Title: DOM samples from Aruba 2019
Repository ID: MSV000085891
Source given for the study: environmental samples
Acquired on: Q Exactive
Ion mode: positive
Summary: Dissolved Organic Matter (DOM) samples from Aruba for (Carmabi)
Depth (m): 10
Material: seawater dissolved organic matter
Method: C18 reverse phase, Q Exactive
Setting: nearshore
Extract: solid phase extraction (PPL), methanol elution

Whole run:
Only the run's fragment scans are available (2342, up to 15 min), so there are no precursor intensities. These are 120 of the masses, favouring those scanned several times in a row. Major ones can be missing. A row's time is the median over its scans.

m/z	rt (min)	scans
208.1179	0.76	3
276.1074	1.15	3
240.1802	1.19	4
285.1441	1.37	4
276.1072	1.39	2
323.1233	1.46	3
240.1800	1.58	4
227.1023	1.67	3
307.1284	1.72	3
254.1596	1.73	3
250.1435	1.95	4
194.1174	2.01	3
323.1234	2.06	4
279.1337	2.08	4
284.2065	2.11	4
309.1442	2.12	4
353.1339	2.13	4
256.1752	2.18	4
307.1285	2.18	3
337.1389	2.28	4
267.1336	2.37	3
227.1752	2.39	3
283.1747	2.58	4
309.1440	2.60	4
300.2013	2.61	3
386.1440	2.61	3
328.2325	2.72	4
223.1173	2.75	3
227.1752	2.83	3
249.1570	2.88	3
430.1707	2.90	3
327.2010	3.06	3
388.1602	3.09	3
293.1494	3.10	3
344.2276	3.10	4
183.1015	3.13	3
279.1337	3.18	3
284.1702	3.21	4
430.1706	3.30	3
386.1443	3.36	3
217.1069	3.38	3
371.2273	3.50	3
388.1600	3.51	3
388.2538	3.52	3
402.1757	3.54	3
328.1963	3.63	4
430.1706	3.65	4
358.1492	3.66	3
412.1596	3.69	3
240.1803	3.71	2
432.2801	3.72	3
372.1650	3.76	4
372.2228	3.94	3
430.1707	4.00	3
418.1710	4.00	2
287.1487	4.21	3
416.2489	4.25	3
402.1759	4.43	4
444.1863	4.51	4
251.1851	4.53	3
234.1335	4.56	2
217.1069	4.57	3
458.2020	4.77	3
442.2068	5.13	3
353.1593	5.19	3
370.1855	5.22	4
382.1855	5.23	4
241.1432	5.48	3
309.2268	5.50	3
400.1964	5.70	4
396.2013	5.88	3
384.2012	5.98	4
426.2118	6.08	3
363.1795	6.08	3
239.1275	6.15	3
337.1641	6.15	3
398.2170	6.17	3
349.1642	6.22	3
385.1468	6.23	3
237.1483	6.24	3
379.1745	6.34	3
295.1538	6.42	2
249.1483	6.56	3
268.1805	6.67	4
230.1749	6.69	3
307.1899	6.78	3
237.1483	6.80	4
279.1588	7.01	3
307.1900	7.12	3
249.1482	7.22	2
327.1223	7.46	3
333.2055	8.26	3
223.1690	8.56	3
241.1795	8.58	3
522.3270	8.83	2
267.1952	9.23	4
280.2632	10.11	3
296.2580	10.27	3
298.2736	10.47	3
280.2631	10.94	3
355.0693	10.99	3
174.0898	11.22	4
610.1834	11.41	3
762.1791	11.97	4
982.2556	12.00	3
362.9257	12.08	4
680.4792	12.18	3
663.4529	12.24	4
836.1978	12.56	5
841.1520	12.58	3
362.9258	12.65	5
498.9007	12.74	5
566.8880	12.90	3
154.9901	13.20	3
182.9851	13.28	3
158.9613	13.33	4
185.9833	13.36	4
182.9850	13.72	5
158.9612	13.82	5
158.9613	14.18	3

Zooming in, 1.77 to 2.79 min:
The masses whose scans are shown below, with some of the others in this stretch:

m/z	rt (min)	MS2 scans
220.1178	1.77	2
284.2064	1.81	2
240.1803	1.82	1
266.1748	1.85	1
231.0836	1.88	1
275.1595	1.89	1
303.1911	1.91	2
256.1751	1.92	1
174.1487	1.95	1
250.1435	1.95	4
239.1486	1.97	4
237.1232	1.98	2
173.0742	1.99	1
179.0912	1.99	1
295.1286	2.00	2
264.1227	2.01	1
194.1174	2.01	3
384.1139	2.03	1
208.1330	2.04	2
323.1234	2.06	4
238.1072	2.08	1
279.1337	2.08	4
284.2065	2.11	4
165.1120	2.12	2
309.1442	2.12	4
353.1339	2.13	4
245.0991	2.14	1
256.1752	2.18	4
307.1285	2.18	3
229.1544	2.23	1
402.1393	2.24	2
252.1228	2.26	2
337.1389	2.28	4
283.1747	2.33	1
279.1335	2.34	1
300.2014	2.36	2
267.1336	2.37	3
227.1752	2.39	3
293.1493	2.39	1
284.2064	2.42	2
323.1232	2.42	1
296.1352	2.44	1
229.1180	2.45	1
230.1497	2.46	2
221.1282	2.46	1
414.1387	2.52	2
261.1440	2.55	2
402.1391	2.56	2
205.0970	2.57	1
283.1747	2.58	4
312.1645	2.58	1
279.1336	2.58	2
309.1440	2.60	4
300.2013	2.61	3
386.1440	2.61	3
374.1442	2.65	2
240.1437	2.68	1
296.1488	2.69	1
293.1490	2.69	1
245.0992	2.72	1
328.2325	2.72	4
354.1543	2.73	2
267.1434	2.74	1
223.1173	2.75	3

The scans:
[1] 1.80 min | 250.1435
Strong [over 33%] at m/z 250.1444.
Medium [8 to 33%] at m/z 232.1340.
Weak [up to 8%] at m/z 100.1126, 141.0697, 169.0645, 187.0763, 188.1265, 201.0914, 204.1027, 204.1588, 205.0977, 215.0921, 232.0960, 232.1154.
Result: Ion formula C14H20NO3+; adduct and structure open.
Annotated peaks: m/z 100.1126 C6H14N+ (loss of C8H6O3) | m/z 141.0697 C11H9+ | m/z 169.0645 C12H9O+ | m/z 187.0763 C12H11O2+ | m/z 201.0914 C13H13O2+ | m/z 204.1027 C12H14NO2+ (loss of C2H6O) | m/z 232.1340 C14H18NO2+ (loss of H2O) | m/z 250.1444 precursor

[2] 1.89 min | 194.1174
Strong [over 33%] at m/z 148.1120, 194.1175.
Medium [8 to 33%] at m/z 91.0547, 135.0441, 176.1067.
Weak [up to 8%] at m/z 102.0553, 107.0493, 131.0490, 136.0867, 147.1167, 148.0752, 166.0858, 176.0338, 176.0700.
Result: Ion C11H16NO2+, likely [M+H]+ of C11H15NO2; structure open.
Annotated peaks: m/z 91.0547 C7H7+ (loss of C4H9NO2) | m/z 102.0553 C4H8NO2+ (loss of C7H8) | m/z 107.0493 C7H7O+ (loss of C4H9NO) | m/z 131.0490 C9H7O+ | m/z 135.0441 C8H7O2+ (loss of C3H9N) | m/z 148.0752 C9H10NO+ (loss of C2H6O) | m/z 148.1120 C10H14N+ (loss of CH2O2) | m/z 166.0858 C9H12NO2+ (loss of C2H4) | m/z 176.1067 C11H14NO+ (loss of H2O) | m/z 194.1175 precursor

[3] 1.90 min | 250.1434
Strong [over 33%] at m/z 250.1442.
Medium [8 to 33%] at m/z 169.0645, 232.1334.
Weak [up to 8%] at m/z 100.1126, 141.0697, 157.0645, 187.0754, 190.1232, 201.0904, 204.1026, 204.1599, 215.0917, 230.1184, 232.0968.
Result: Ion formula C14H20NO3+; adduct and structure open.
Annotated peaks: m/z 100.1126 C6H14N+ (loss of C8H6O3) | m/z 141.0697 C11H9+ | m/z 157.0645 C11H9O+ | m/z 169.0645 C12H9O+ | m/z 187.0754 C12H11O2+ | m/z 190.1232 C12H16NO+ (loss of C2H4O2) | m/z 201.0904 C13H13O2+ | m/z 204.1026 C12H14NO2+ (loss of C2H6O) | m/z 232.1334 C14H18NO2+ (loss of H2O) | m/z 250.1442 precursor

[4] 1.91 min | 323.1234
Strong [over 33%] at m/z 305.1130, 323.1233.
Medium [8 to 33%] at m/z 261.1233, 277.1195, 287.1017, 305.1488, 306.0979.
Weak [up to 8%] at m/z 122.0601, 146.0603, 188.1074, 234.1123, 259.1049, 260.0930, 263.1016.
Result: Ion formula C15H19N2O6+; adduct and structure open.
Annotated peaks: m/z 122.0601 C7H8NO+ | m/z 146.0603 C9H8NO+ (loss of C6H11NO5) | m/z 188.1074 C12H14NO+ (loss of C3H5NO5) | m/z 234.1123 C13H16NO3+ (loss of C2H3NO3) | m/z 259.1049 C11H17NO6+• | m/z 261.1233 C14H17N2O3+ (loss of CH2O3) | m/z 305.1130 C15H17N2O5+ (loss of H2O) | m/z 306.0979 C15H16NO6+ (loss of NH3) | m/z 323.1233 precursor

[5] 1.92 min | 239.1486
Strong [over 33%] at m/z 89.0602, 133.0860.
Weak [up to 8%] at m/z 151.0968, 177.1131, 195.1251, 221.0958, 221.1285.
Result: Ion formula C10H23O6+; adduct and structure open. Likely class: Organooxygen compounds.
Annotated peaks: m/z 89.0602 C4H9O2+ (loss of C6H14O4) | m/z 133.0860 C6H13O3+ (loss of C4H10O3)

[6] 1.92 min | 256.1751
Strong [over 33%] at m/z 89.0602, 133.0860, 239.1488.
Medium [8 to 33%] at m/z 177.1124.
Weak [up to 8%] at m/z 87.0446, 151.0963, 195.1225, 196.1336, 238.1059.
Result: C10H22O6, seen as [M+NH4]+; assigned to pentaethylene glycol, OCCOCCOCCOCCOCCO. Likely class: Organooxygen compounds.
Annotated peaks: m/z 89.0602 C4H9O2+ | m/z 133.0860 C6H13O3+ | m/z 151.0963 C6H15O4+ (loss of C4H11NO2) | m/z 177.1124 C8H17O4+ | m/z 195.1225 C8H19O5+ (loss of C2H7NO) | m/z 239.1488 C10H23O6+ (loss of NH3)
Candidates for C10H22O6 [M+NH4]+, with the chance of each: 0.91 pentaethylene glycol, OCCOCCOCCOCCOCCO | 0.09 not listed

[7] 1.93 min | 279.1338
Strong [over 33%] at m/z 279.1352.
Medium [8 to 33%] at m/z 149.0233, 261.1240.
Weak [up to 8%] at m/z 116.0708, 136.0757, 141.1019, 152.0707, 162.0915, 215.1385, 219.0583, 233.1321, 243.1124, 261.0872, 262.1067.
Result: Ion formula C14H19N2O4+; adduct and structure open.
Annotated peaks: m/z 116.0708 C5H10NO2+ (loss of C9H9NO2) | m/z 136.0757 C8H10NO+ (loss of C6H9NO3) | m/z 141.1019 C7H13N2O+ (loss of C7H6O3) | m/z 149.0233 C8H5O3+ (loss of C6H14N2O) | m/z 152.0707 C8H10NO2+ (loss of C6H9NO2) | m/z 162.0915 C10H12NO+ (loss of C4H7NO3) | m/z 243.1124 C14H15N2O2+ (loss of 2 H2O) | m/z 261.1240 C14H17N2O3+ (loss of H2O) | m/z 262.1067 C14H16NO4+ (loss of NH3) | m/z 279.1352 precursor

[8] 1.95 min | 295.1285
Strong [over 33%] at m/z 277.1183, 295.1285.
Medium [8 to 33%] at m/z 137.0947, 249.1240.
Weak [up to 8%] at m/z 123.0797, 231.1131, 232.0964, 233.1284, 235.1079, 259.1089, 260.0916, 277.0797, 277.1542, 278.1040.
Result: Ion formula C14H19N2O5+; adduct and structure open.
Annotated peaks: m/z 123.0797 C8H11O+ (loss of C6H8N2O4) | m/z 231.1131 C13H15N2O2+ (loss of CH2O2 + H2O) | m/z 232.0964 C13H14NO3+ (loss of CH5NO2) | m/z 233.1284 C13H17N2O2+ (loss of CH2O3) | m/z 235.1079 C12H15N2O3+ (loss of C2H4O2) | m/z 249.1240 C13H17N2O3+ (loss of CH2O2) | m/z 259.1089 C14H15N2O3+ (loss of 2 H2O) | m/z 260.0916 C14H14NO4+ (loss of H2O + NH3) | m/z 277.1183 C14H17N2O4+ (loss of H2O) | m/z 295.1285 precursor

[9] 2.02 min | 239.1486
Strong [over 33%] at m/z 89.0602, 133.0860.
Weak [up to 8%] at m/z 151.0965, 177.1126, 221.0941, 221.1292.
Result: Ion formula C10H23O6+; adduct and structure open. Likely class: Organooxygen compounds.
Annotated peaks: m/z 89.0602 C4H9O2+ (loss of C6H14O4) | m/z 133.0860 C6H13O3+ (loss of C4H10O3)

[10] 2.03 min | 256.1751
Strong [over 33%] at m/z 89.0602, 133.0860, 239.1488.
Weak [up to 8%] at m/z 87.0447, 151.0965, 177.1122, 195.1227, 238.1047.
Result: C10H22O6, seen as [M+NH4]+; assigned to pentaethylene glycol, OCCOCCOCCOCCOCCO. Likely class: Organooxygen compounds.
Annotated peaks: m/z 89.0602 C4H9O2+ | m/z 133.0860 C6H13O3+ | m/z 151.0965 C6H15O4+ (loss of C4H11NO2) | m/z 177.1122 C8H17O4+ | m/z 195.1227 C8H19O5+ (loss of C2H7NO) | m/z 239.1488 C10H23O6+ (loss of NH3)
Candidates for C10H22O6 [M+NH4]+, with the chance of each: 0.91 pentaethylene glycol, OCCOCCOCCOCCOCCO | 0.09 not listed

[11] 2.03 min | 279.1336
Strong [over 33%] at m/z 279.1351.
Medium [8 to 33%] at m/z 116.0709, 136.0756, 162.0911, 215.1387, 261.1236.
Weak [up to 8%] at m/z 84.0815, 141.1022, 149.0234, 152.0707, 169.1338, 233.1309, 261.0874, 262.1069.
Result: Ion C14H19N2O4+, likely [M+H]+ of C14H18N2O4; structure open.
Annotated peaks: m/z 84.0815 C5H10N+ (loss of C9H9NO4) | m/z 116.0709 C5H10NO2+ (loss of C9H9NO2) | m/z 136.0756 C8H10NO+ (loss of C6H9NO3) | m/z 141.1022 C7H13N2O+ (loss of C7H6O3) | m/z 149.0234 C8H5O3+ (loss of C6H14N2O) | m/z 152.0707 C8H10NO2+ (loss of C6H9NO2) | m/z 162.0911 C10H12NO+ (loss of C4H7NO3) | m/z 261.1236 C14H17N2O3+ (loss of H2O) | m/z 262.1069 C14H16NO4+ (loss of NH3) | m/z 279.1351 precursor

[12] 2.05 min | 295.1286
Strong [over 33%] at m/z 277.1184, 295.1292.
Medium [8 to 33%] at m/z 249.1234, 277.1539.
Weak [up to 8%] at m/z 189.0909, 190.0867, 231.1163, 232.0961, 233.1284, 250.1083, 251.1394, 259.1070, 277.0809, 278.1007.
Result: Ion formula C14H19N2O5+; adduct and structure open.
Annotated peaks: m/z 189.0909 C12H13O2+ (loss of C2H6N2O3) | m/z 190.0867 C11H12NO2+ (loss of C3H7NO3) | m/z 232.0961 C13H14NO3+ (loss of CH5NO2) | m/z 233.1284 C13H17N2O2+ (loss of CH2O3) | m/z 249.1234 C13H17N2O3+ (loss of CH2O2) | m/z 250.1083 C13H16NO4+ (loss of CH3NO) | m/z 251.1394 C13H19N2O3+ (loss of CO2) | m/z 259.1070 C14H15N2O3+ (loss of 2 H2O) | m/z 277.1184 C14H17N2O4+ (loss of H2O) | m/z 295.1292 precursor

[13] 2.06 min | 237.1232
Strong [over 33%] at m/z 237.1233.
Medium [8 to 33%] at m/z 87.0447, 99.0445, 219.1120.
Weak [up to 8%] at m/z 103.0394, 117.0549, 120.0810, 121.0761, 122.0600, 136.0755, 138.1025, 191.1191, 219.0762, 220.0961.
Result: Ion formula C12H17N2O3+; adduct and structure open.
Annotated peaks: m/z 87.0447 C4H7O2+ (loss of C8H10N2O) | m/z 99.0445 C5H7O2+ (loss of C7H10N2O) | m/z 103.0394 C4H7O3+ (loss of C8H10N2) | m/z 117.0549 C5H9O3+ (loss of C7H8N2) | m/z 120.0810 C8H10N+ (loss of C4H7NO3) | m/z 121.0761 C7H9N2+ (loss of C5H8O3) | m/z 122.0600 C7H8NO+ (loss of C5H9NO2) | m/z 136.0755 C8H10NO+ (loss of C4H7NO2) | m/z 219.1120 C12H15N2O2+ (loss of H2O) | m/z 220.0961 C12H14NO3+ (loss of NH3) | m/z 237.1233 precursor

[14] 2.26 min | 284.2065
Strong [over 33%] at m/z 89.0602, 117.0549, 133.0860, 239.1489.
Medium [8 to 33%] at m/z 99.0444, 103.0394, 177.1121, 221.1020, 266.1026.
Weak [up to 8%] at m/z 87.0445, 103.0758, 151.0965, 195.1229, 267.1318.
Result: Ion C12H30NO6+, likely [M+NH4]+ of C12H26O6; structure open.
Annotated peaks: m/z 87.0445 C4H7O2+ | m/z 89.0602 C4H9O2+ | m/z 99.0444 C5H7O2+ | m/z 103.0394 C4H7O3+ | m/z 103.0758 C5H11O2+ | m/z 117.0549 C5H9O3+ | m/z 133.0860 C6H13O3+ | m/z 151.0965 C6H15O4+ (loss of C6H15NO2) | m/z 195.1229 C8H19O5+ (loss of C4H11NO) | m/z 239.1489 C10H23O6+ (loss of C2H7N)

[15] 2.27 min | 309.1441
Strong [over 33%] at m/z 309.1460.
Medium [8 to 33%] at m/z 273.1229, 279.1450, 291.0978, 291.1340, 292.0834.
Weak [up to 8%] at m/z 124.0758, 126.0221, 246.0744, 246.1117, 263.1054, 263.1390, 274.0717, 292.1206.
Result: Ion formula C15H21N2O5+; adduct and structure open. A better scan would help confirm this.
Annotated peaks: m/z 124.0758 C7H10NO+ (loss of C8H11NO4) | m/z 246.1117 C14H16NO3+ (loss of CH5NO2) | m/z 263.1390 C14H19N2O3+ (loss of CH2O2) | m/z 273.1229 C15H17N2O3+ (loss of 2 H2O) | m/z 291.1340 C15H19N2O4+ (loss of H2O) | m/z 309.1460 precursor

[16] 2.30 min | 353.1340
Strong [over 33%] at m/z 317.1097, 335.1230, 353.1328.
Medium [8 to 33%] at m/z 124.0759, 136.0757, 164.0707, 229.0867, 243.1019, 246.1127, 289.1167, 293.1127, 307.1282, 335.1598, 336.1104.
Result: Best ion formula, uncertain: C16H21N2O7+.
Annotated peaks: m/z 124.0759 C7H10NO+ | m/z 136.0757 C8H10NO+ | m/z 164.0707 C9H10NO2+ (loss of C7H11NO5) | m/z 229.0867 C14H13O3+ (loss of C2H8N2O4) | m/z 243.1019 C15H15O3+ (loss of CH6N2O4) | m/z 246.1127 C14H16NO3+ (loss of C2H5NO4) | m/z 289.1167 C12H19NO7+• | m/z 293.1127 C14H17N2O5+ (loss of C2H4O2) | m/z 307.1282 C15H19N2O5+ (loss of CH2O2) | m/z 335.1230 C16H19N2O6+ (loss of H2O) | m/z 353.1328 precursor

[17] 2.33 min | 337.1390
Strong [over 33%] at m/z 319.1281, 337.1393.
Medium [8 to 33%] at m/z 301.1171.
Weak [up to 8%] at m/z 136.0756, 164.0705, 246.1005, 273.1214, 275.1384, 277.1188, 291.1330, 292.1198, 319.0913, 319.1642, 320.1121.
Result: Ion C16H21N2O6+, likely [M+H]+ of C16H20N2O6; structure open.
Annotated peaks: m/z 136.0756 C8H10NO+ | m/z 164.0705 C9H10NO2+ (loss of C7H11NO4) | m/z 273.1214 C12H19NO6+• | m/z 275.1384 C15H19N2O3+ (loss of CH2O3) | m/z 277.1188 C14H17N2O4+ (loss of C2H4O2) | m/z 319.1281 C16H19N2O5+ (loss of H2O) | m/z 320.1121 C16H18NO6+ (loss of NH3) | m/z 337.1393 precursor

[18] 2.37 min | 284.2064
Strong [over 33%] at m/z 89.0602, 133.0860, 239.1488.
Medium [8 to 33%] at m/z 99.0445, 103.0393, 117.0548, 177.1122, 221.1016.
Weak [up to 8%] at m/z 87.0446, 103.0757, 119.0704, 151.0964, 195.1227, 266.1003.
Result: Ion C12H30NO6+, likely [M+NH4]+ of C12H26O6; structure open.
Annotated peaks: m/z 87.0446 C4H7O2+ | m/z 89.0602 C4H9O2+ | m/z 99.0445 C5H7O2+ | m/z 103.0393 C4H7O3+ | m/z 103.0757 C5H11O2+ | m/z 117.0548 C5H9O3+ | m/z 133.0860 C6H13O3+ | m/z 151.0964 C6H15O4+ (loss of C6H15NO2) | m/z 195.1227 C8H19O5+ (loss of C4H11NO) | m/z 239.1488 C10H23O6+ (loss of C2H7N)

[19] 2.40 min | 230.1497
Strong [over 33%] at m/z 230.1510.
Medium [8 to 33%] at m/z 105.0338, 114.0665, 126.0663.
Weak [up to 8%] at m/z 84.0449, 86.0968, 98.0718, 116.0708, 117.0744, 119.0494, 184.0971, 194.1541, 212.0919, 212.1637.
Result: Best ion formula, uncertain: C10H20N3O3+. This spectrum alone may not be enough to confirm it.
Annotated peaks: m/z 84.0449 C4H6NO+ (loss of C6H14N2O2) | m/z 86.0968 C5H12N+ (loss of C5H8N2O3) | m/z 98.0718 C4H8N3+ (loss of C6H12O3) | m/z 105.0338 C7H5O+ | m/z 114.0665 C4H8N3O+ (loss of C6H12O2) | m/z 116.0708 C5H10NO2+ (loss of C5H10N2O) | m/z 119.0494 C8H7O+ | m/z 126.0663 C5H8N3O+ (loss of C5H12O2) | m/z 184.0971 C9H14NO3+ (loss of CH6N2) | m/z 230.1510 precursor

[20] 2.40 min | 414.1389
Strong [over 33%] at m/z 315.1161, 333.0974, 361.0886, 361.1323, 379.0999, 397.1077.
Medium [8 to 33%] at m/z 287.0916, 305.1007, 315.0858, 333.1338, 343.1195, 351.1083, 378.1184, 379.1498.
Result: Ion formula C18H24NO10+; adduct and structure open.

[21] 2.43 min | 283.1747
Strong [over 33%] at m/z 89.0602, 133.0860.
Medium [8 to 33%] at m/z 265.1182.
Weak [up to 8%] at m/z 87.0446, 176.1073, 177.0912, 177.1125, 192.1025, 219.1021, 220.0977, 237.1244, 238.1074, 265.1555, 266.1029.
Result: Formula candidates: C12H27O7+ 0.63. If right, neutral C12H26O7, [M+H]+. Under C12H27O7+: fragment formulas: 177.1125 C8H17O4+, 133.0860 C6H13O3+, 89.0602 C4H9O2+. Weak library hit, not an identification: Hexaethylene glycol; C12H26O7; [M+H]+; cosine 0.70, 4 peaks.

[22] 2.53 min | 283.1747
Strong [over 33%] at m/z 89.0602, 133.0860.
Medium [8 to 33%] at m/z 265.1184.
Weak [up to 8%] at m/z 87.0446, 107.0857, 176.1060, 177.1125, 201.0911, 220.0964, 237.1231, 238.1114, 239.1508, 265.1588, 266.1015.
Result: [M+H]+ of C12H26O7, probably Hexaethylene glycol, OCCOCCOCCOCCOCCOCCO. Likely class: Organooxygen compounds.
Annotated peaks: m/z 89.0602 C4H9O2+ (loss of C8H18O5) | m/z 133.0860 C6H13O3+ (loss of C6H14O4) | m/z 177.1125 C8H17O4+ (loss of C4H10O3)
Candidates for C12H26O7 [M+H]+, with the chance of each: 0.82 Hexaethylene glycol, OCCOCCOCCOCCOCCOCCO | 0.18 not listed

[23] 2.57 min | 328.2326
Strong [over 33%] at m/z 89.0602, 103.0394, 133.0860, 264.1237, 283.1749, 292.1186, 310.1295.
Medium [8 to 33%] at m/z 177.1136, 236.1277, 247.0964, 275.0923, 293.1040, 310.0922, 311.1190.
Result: Ion C14H34NO7+, likely [M+NH4]+ of C14H30O7; structure open. Likely class: Organooxygen compounds.
Annotated peaks: m/z 89.0602 C4H9O2+ | m/z 103.0394 C4H7O3+ | m/z 133.0860 C6H13O3+ | m/z 283.1749 C12H27O7+ (loss of C2H7N)

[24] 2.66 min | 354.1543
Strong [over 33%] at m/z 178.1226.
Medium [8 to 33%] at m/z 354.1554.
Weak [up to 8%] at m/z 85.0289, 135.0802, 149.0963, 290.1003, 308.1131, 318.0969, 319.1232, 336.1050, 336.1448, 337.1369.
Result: Ion C17H24NO7+, likely [M+H]+ of C17H23NO7; structure open. Likely class: Organooxygen compounds.
Annotated peaks: m/z 178.1226 C11H16NO+ (loss of C6H8O6) | m/z 354.1554 precursor

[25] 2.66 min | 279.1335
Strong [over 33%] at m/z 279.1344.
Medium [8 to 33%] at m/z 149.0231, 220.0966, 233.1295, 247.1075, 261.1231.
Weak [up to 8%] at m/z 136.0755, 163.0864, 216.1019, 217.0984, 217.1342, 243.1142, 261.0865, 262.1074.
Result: Ion formula C14H19N2O4+; adduct and structure open.
Annotated peaks: m/z 136.0755 C8H10NO+ (loss of C6H9NO3) | m/z 149.0231 C8H5O3+ (loss of C6H14N2O) | m/z 163.0864 C9H11N2O+ (loss of C5H8O3) | m/z 216.1019 C13H14NO2+ (loss of CH5NO2) | m/z 217.1342 C13H17N2O+ (loss of CH2O3) | m/z 220.0966 C12H14NO3+ (loss of C2H5NO) | m/z 233.1295 C13H17N2O2+ (loss of CH2O2) | m/z 247.1075 C13H15N2O3+ (loss of CH4O) | m/z 261.1231 C14H17N2O3+ (loss of H2O) | m/z 262.1074 C14H16NO4+ (loss of NH3) | m/z 279.1344 precursor

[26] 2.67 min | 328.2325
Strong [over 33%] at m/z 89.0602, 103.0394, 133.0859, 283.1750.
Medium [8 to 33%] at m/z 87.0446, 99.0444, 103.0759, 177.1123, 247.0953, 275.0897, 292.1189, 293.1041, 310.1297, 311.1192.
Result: Ion C14H34NO7+, likely [M+NH4]+ of C14H30O7; structure open. Likely class: Organooxygen compounds.
Annotated peaks: m/z 87.0446 C4H7O2+ | m/z 89.0602 C4H9O2+ | m/z 99.0444 C5H7O2+ | m/z 103.0394 C4H7O3+ | m/z 103.0759 C5H11O2+ | m/z 133.0859 C6H13O3+ | m/z 177.1123 C8H17O4+ | m/z 283.1750 C12H27O7+ (loss of C2H7N)

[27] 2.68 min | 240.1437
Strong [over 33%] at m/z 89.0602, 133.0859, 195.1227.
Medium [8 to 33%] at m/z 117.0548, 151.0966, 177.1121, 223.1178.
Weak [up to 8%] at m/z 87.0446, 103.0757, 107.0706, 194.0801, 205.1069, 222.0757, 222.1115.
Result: Ion formula C9H22NO6+; adduct and structure open. Likely class: Carboxylic acids and derivatives.
Annotated peaks: m/z 89.0602 C4H9O2+ (loss of C5H13NO4) | m/z 103.0757 C5H11O2+ (loss of C4H11NO4) | m/z 107.0706 C4H11O3+ (loss of C5H11NO3) | m/z 117.0548 C5H9O3+ | m/z 133.0859 C6H13O3+ (loss of C3H9NO3) | m/z 151.0966 C6H15O4+ (loss of C3H7NO2) | m/z 177.1121 C8H17O4+ (loss of CH5NO2) | m/z 195.1227 C8H19O5+ (loss of CH3NO) | m/z 205.1069 C9H17O5+ (loss of H2O + NH3) | m/z 223.1178 C9H19O6+ (loss of NH3)

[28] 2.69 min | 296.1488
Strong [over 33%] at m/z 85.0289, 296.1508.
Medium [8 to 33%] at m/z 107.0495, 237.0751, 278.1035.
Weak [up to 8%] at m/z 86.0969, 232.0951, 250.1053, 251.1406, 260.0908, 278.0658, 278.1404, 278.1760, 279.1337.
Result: Ion formula C15H22NO5+; adduct and structure open. Likely class: Fatty Acyls.
Annotated peaks: m/z 85.0289 C4H5O2+ | m/z 107.0495 C7H7O+ (loss of C8H15NO4) | m/z 237.0751 C12H13O5+ (loss of C3H9N) | m/z 296.1508 precursor

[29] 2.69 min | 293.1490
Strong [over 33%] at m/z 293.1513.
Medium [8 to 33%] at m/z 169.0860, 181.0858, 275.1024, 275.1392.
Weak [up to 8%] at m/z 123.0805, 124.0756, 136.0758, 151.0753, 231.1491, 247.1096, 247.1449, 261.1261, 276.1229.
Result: Ion C15H21N2O4+, likely [M+H]+ of C15H20N2O4; structure open.
Annotated peaks: m/z 123.0805 C8H11O+ (loss of C7H10N2O3) | m/z 124.0756 C7H10NO+ (loss of C8H11NO3) | m/z 136.0758 C8H10NO+ (loss of C7H11NO3) | m/z 151.0753 C9H11O2+ (loss of C6H10N2O2) | m/z 169.0860 C9H13O3+ (loss of C6H8N2O) | m/z 181.0858 C10H13O3+ (loss of C5H8N2O) | m/z 231.1491 C14H19N2O+ (loss of CH2O3) | m/z 247.1449 C14H19N2O2+ (loss of CH2O2) | m/z 275.1392 C15H19N2O3+ (loss of H2O) | m/z 276.1229 C15H18NO4+ (loss of NH3) | m/z 293.1513 precursor

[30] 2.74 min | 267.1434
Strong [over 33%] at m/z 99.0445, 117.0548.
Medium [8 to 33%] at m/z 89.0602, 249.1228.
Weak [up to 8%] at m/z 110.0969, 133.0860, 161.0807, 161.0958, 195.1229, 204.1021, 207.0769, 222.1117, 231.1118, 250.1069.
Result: Ion C11H23O7+, likely [M+H]+ of C11H22O7; structure open.
Annotated peaks: m/z 89.0602 C4H9O2+ (loss of C7H14O5) | m/z 99.0445 C5H7O2+ | m/z 117.0548 C5H9O3+ (loss of C6H14O4) | m/z 133.0860 C6H13O3+ (loss of C5H10O4) | m/z 195.1229 C8H19O5+ (loss of C3H4O2)

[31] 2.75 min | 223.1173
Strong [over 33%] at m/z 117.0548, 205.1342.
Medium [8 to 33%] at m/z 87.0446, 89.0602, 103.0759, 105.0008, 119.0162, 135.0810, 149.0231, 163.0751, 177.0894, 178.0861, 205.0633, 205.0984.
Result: Low-mass fragments fit 135.0810 C9H11O+, 117.0548 C5H9O3+, 103.0759 C5H11O2+, 89.0602 C4H9O2+, 87.0446 C4H7O2+. No confident formula. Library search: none.

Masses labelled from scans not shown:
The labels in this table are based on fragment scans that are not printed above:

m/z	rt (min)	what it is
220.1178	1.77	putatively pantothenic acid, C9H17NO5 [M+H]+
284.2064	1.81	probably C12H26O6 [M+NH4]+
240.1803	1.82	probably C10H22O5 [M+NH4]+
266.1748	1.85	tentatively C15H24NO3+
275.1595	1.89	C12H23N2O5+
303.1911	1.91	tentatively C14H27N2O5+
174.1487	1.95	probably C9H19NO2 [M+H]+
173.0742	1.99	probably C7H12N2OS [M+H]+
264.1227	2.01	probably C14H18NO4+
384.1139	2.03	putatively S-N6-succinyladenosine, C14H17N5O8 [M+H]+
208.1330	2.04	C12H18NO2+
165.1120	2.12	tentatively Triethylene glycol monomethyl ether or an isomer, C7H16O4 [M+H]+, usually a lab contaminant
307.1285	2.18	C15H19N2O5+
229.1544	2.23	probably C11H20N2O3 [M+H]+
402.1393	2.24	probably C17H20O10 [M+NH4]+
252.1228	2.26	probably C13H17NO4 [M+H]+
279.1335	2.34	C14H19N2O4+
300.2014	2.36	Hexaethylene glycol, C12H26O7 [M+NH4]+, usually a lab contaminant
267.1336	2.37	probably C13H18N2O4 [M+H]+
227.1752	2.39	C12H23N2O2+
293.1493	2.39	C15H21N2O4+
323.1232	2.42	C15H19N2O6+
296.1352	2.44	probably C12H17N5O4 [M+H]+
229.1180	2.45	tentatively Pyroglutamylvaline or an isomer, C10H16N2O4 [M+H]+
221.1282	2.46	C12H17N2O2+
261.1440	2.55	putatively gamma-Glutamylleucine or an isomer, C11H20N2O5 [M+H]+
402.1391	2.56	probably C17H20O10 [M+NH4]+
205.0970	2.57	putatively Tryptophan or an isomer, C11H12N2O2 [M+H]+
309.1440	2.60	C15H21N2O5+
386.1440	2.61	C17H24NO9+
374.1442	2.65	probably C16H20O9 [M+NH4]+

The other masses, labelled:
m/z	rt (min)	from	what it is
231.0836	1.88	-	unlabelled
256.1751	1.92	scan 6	pentaethylene glycol, C10H22O6 [M+NH4]+, usually a lab contaminant
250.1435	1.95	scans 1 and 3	C14H20NO3+
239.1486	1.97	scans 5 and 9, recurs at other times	C10H23O6+ (perhaps background, or a peak's tail)
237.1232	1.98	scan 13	C12H17N2O3+
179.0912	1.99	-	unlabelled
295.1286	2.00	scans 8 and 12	C14H19N2O5+
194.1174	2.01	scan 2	probably C11H15NO2 [M+H]+
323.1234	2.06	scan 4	C15H19N2O6+
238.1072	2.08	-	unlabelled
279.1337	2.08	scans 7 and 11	probably C14H18N2O4 [M+H]+
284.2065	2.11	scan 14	probably C12H26O6 [M+NH4]+
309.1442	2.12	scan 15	probably C15H21N2O5+
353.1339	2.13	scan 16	tentatively C16H21N2O7+
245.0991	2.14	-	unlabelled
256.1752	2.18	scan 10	pentaethylene glycol, C10H22O6 [M+NH4]+, usually a lab contaminant
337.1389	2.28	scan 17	probably C16H20N2O6 [M+H]+
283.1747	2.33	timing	probably [M+H]+ of the molecule that gives 300.2014 (Hexaethylene glycol), usually a lab contaminant
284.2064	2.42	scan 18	probably C12H26O6 [M+NH4]+, in a PEG-type series, so probably a contaminant
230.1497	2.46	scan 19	tentatively C10H20N3O3+
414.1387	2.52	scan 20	probably C18H24NO10+
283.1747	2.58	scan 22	likely Hexaethylene glycol, C12H26O7 [M+H]+, usually a lab contaminant
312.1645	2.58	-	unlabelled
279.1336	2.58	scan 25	C14H19N2O4+
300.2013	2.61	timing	probably [M+NH4]+ of the molecule that gives 283.1747 (likely Hexaethylene glycol), usually a lab contaminant
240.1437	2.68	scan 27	C9H22NO6+
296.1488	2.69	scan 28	C15H22NO5+
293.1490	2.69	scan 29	probably C15H20N2O4 [M+H]+
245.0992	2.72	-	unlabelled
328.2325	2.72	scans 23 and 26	probably C14H30O7 [M+NH4]+, in a PEG-type series, so probably a contaminant
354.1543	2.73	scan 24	probably C17H23NO7 [M+H]+
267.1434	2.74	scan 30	probably C11H22O7 [M+H]+
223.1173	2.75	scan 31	unlabelled

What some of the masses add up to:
- At 2.36 min, 2 masses probably come from one molecule, Hexaethylene glycol (C12H26O7), usually a lab contaminant: 300.2014 [M+NH4]+ and 283.1747 [M+H]+.
- At 2.58 min, 2 masses probably come from one molecule, likely Hexaethylene glycol (C12H26O7), usually a lab contaminant: 283.1747 [M+H]+ and 300.2013 [M+NH4]+.